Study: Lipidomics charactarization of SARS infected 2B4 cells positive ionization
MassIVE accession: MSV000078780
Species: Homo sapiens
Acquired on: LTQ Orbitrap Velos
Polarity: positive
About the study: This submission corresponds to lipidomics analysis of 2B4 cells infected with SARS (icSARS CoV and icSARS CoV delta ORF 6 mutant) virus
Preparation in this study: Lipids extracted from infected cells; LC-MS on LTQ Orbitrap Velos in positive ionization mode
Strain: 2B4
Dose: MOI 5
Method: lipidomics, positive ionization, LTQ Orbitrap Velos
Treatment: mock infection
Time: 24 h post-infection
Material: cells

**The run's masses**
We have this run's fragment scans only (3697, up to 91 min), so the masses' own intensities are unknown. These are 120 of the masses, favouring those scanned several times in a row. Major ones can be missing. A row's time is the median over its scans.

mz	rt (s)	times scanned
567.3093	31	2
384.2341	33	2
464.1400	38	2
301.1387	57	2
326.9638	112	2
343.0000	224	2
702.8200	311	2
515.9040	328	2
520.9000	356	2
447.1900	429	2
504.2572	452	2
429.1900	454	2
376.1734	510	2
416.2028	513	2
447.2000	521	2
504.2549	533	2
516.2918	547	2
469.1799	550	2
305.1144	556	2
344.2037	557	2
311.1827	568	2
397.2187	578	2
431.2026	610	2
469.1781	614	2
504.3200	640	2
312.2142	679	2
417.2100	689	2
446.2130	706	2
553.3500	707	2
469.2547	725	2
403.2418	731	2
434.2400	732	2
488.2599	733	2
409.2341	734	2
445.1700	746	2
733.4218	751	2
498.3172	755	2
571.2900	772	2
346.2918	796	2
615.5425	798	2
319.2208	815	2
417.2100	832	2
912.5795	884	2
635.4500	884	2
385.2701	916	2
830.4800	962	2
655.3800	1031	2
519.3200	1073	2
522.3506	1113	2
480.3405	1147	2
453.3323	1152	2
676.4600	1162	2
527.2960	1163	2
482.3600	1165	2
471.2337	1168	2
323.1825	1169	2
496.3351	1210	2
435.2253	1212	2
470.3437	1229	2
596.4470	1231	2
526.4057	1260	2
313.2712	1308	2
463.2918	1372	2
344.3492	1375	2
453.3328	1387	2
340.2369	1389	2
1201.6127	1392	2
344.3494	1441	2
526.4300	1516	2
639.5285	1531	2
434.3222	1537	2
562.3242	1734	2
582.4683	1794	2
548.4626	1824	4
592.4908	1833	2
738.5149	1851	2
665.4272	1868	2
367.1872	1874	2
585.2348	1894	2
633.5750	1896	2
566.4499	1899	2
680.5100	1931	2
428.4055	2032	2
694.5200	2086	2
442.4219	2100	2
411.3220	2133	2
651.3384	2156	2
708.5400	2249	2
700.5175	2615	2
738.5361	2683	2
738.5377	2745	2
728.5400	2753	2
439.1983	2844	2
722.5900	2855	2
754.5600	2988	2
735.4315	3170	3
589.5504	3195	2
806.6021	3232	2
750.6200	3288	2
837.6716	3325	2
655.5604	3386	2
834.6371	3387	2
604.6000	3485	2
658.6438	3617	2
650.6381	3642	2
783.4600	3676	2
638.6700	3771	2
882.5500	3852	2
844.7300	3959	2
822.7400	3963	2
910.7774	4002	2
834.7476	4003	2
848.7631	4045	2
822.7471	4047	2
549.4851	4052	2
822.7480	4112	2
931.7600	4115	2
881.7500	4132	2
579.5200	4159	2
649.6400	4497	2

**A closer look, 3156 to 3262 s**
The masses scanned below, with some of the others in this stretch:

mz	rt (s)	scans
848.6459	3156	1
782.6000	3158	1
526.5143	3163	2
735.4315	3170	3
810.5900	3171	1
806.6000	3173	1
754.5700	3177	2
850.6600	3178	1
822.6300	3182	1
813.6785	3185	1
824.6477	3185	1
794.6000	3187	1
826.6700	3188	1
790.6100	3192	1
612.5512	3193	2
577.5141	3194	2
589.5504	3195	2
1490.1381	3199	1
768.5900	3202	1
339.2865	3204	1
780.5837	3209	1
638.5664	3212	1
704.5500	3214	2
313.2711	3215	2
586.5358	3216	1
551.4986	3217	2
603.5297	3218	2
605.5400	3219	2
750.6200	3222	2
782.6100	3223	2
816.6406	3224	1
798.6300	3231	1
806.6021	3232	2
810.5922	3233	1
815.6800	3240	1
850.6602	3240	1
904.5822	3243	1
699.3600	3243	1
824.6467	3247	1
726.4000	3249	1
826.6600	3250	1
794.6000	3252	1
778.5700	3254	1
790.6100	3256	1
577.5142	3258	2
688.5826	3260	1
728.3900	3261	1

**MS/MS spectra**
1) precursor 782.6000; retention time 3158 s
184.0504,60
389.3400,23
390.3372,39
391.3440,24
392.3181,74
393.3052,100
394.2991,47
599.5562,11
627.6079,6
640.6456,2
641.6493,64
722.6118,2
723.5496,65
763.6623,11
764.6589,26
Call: Ion formula probably C45H85NO7P+. (p = 0.71).
Fragment ions: 723.5496: C42H78NO6P+•; 389.3400: C26H45O2+

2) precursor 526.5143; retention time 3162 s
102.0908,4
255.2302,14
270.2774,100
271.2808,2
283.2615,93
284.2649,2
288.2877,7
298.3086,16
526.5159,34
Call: Composition C33H68NO3+; not identified further. A better scan would help confirm this. (p = 0.97).
Fragment ions: 526.5159: C33H68NO3+ precursor; 298.3086: C19H40NO+; 288.2877: C17H38NO2+; 283.2615: C18H35O2+; 270.2774: C17H36NO+; 255.2302: C16H31O2+

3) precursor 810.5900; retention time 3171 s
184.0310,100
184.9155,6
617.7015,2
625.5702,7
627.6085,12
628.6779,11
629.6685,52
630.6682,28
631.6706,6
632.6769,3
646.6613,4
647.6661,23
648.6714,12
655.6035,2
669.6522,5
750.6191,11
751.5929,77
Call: Ion formula probably C46H85NO8P+. A better scan would help confirm this.

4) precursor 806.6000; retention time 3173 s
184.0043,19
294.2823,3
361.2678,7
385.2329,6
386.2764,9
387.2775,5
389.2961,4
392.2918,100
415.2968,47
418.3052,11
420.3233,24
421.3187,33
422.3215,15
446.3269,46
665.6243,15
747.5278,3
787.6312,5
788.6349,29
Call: Ion formula probably C47H85NO7P+. (p = 0.74).
Fragment ions: 420.3233: C29H42NO+; 415.2968: C30H39O+; 392.2918: C27H38NO+

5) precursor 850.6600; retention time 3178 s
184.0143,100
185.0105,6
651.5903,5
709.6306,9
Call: A weak lead: PC 42:3, C50H94NO8P, [M+H-H2O]+. A better scan would help confirm this. (p = 0.66).
Fragment ions: 184.0143: C7H7NO3P+

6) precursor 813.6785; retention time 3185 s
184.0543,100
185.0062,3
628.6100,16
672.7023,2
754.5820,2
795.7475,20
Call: Ion formula probably C47H94N2O6P+. A better scan would help confirm this. Some main peaks are unassigned, so the spectrum may be mixed.

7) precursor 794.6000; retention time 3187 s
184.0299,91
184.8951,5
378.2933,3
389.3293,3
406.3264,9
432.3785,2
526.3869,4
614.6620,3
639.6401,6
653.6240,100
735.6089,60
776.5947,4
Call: Ion formula probably C46H85NO7P+.

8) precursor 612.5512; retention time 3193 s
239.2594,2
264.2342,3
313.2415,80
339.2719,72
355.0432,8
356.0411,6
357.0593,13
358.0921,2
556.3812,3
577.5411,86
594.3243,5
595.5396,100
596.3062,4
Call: Composition C37H74NO5+; not identified further. A better scan would help confirm this.

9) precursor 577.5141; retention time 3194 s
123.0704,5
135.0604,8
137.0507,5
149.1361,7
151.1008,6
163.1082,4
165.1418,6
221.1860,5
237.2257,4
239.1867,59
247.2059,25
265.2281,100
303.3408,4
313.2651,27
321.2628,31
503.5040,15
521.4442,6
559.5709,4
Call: Ion formula probably C37H69O4+.

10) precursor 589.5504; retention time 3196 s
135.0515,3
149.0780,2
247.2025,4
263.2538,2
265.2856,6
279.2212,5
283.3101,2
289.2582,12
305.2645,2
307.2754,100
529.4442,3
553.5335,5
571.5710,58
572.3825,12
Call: Composition C39H73O3+; not identified further. A better scan would help confirm this. Some main peaks are unassigned, so the spectrum may be mixed.

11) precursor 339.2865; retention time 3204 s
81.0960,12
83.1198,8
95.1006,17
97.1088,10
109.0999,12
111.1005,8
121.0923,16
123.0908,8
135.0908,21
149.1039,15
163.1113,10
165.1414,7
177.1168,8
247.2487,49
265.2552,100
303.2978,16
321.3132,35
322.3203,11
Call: Ion formula probably C21H39O3+. Some main peaks are unassigned, so the spectrum may be mixed.

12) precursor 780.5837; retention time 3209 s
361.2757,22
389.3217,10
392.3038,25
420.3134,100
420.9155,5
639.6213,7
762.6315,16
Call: C45H83NO7P+; most likely C45H82NO7P as [M+H]+. No structure assigned. A better scan would help confirm this. (p = 0.72)

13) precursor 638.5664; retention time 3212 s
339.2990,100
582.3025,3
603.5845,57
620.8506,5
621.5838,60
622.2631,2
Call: Reads as inorganic or metal-containing ion. (p = 0.80)

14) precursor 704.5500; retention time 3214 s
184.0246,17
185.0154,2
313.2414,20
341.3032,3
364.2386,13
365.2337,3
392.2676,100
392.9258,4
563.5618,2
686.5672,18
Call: Ion formula probably C39H79NO7P+. A better scan would help confirm this.

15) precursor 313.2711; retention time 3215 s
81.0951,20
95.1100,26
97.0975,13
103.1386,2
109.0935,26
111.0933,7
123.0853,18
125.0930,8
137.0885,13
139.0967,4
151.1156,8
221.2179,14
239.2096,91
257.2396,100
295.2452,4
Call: Ion formula probably C19H37O3+. A better scan would help confirm this. Some main peaks are unassigned, so the spectrum may be mixed.

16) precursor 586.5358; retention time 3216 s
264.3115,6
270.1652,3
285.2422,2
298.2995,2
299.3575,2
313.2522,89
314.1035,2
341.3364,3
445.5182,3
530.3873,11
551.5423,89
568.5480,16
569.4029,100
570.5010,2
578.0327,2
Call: Ion formula probably C35H72NO5+. Some main peaks are unassigned, so the spectrum may be mixed.

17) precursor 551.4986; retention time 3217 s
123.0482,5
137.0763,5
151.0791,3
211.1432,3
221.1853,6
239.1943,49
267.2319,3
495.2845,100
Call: Composition C35H67O4+; not identified further. A better scan would help confirm this.

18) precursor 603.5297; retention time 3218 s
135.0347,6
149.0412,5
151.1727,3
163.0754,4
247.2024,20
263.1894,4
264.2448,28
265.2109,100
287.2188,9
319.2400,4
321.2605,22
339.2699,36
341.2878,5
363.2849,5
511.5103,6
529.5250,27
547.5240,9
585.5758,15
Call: Ion formula probably C39H71O4+.

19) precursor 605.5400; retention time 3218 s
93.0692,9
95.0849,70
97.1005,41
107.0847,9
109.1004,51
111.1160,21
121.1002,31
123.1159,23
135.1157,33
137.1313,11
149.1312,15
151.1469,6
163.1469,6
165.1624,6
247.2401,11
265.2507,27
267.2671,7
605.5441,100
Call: Candidate ion formulas, none certain: C34H73N2O6+, score 0.15. By mass alone: 165.1624 C12H21+, 163.1469 C12H19+, 151.1469 C11H19+, 149.1312 C11H17+, 137.1313 C10H17+, 135.1157 C10H15+, 123.1159 C9H15+, 121.1002 C9H13+, 111.1160 C8H15+, 109.1004 C8H13+, 107.0847 C8H11+, 97.1005 C7H13+, 95.0849 C7H11+, 93.0692 C7H9+.

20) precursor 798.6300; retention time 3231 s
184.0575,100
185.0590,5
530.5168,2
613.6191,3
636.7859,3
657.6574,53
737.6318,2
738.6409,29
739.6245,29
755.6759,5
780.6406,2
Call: Ion formula probably C46H89NO7P+. A better scan would help confirm this.

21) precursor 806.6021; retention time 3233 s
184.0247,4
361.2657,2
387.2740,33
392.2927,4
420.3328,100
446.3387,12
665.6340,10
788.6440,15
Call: Composition C47H85NO7P+; not identified further. (p = 0.97). Likely class: Glycerophospholipids. A better scan would help confirm this.
Fragment ions: 387.2740: C24H37NO3+•

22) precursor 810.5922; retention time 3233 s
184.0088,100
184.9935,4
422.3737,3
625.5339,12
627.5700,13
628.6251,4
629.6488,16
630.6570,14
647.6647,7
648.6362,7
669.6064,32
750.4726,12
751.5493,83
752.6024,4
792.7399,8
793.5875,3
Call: Ion formula probably C46H85NO8P+. A better scan would help confirm this.

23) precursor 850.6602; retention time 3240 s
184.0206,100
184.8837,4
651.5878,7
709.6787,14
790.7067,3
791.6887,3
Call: Ion formula probably C50H93NO7P+. A better scan would help confirm this. Some main peaks are unassigned, so the spectrum may be mixed.

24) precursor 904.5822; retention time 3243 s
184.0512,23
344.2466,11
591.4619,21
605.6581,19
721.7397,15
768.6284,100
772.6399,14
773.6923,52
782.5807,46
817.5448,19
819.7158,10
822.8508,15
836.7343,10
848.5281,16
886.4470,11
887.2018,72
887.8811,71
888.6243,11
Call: Ion formula probably C47H87NO13P+.

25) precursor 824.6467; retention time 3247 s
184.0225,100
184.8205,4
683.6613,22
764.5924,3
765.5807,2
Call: Ion formula probably C48H91NO7P+. A better scan would help confirm this.

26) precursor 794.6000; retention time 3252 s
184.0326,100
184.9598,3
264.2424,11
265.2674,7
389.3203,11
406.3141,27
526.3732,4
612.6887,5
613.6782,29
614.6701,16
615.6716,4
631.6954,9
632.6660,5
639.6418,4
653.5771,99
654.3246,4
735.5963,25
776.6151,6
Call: Composition C46H85NO7P+; not identified further. A better scan would help confirm this.

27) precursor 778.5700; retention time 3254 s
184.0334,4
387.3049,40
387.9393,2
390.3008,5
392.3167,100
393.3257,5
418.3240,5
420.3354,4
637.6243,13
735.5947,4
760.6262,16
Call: Ion formula probably C45H81NO7P+. A better scan would help confirm this. (p = 0.88)

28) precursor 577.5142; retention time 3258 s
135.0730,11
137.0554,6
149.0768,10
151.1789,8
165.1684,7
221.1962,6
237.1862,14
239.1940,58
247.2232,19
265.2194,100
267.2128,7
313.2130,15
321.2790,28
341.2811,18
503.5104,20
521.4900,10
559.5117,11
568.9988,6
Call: Ion formula probably C37H69O4+. A better scan would help confirm this.

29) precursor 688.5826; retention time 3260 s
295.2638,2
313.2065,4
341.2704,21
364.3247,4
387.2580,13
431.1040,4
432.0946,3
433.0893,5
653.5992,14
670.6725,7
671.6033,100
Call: Ion formula probably C43H78NO5+. A better scan would help confirm this. Some main peaks are unassigned, so the spectrum may be mixed.

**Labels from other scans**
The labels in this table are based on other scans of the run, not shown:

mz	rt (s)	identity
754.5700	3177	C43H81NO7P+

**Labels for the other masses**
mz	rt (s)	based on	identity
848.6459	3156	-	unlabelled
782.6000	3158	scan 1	tentatively C45H85NO7P+
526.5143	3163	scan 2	probably C33H68NO3+
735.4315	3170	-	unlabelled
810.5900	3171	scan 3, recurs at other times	tentatively C46H85NO8P+ (perhaps background, or a peak's tail)
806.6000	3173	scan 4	tentatively C47H85NO7P+
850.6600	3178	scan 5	tentatively PC 42:3, C50H94NO8P [M+H-H2O]+
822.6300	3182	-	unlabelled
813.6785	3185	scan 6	tentatively C47H94N2O6P+ (the spectrum may be mixed)
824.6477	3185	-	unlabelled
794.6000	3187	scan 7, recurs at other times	tentatively C46H85NO7P+ (perhaps background, or a peak's tail)
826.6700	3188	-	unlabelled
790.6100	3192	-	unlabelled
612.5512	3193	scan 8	probably C37H74NO5+
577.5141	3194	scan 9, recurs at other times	tentatively C37H69O4+ (perhaps background, or a peak's tail)
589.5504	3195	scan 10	probably C39H73O3+ (the spectrum may be mixed)
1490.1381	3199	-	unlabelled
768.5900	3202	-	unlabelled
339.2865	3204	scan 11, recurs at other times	tentatively C21H39O3+ (the spectrum may be mixed) (perhaps background, or a peak's tail)
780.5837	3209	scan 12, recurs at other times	probably C45H82NO7P [M+H]+ (perhaps background, or a peak's tail)
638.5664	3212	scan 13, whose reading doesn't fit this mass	unlabelled
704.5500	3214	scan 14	tentatively C39H79NO7P+
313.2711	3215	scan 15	tentatively C19H37O3+ (the spectrum may be mixed)
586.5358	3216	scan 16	tentatively C35H72NO5+ (the spectrum may be mixed)
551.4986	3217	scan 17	probably C35H67O4+
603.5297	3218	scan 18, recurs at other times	tentatively C39H71O4+ (perhaps background, or a peak's tail)
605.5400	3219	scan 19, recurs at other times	unlabelled (perhaps background, or a peak's tail)
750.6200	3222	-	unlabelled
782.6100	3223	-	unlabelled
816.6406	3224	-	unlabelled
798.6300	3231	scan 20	tentatively C46H89NO7P+
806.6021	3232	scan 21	probably C47H85NO7P+
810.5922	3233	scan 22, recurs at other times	tentatively C46H85NO8P+ (perhaps background, or a peak's tail)
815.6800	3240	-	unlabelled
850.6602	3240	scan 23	tentatively C50H93NO7P+ (the spectrum may be mixed)
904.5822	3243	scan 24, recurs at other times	tentatively C47H87NO13P+ (perhaps background, or a peak's tail)
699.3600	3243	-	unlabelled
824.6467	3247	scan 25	tentatively C48H91NO7P+
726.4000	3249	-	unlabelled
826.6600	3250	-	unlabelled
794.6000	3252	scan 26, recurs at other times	probably C46H85NO7P+ (perhaps background, or a peak's tail)
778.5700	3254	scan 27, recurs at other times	tentatively C45H81NO7P+ (perhaps background, or a peak's tail)
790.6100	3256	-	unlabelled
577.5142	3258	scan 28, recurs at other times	tentatively C37H69O4+ (perhaps background, or a peak's tail)
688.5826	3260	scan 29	tentatively C43H78NO5+ (the spectrum may be mixed)
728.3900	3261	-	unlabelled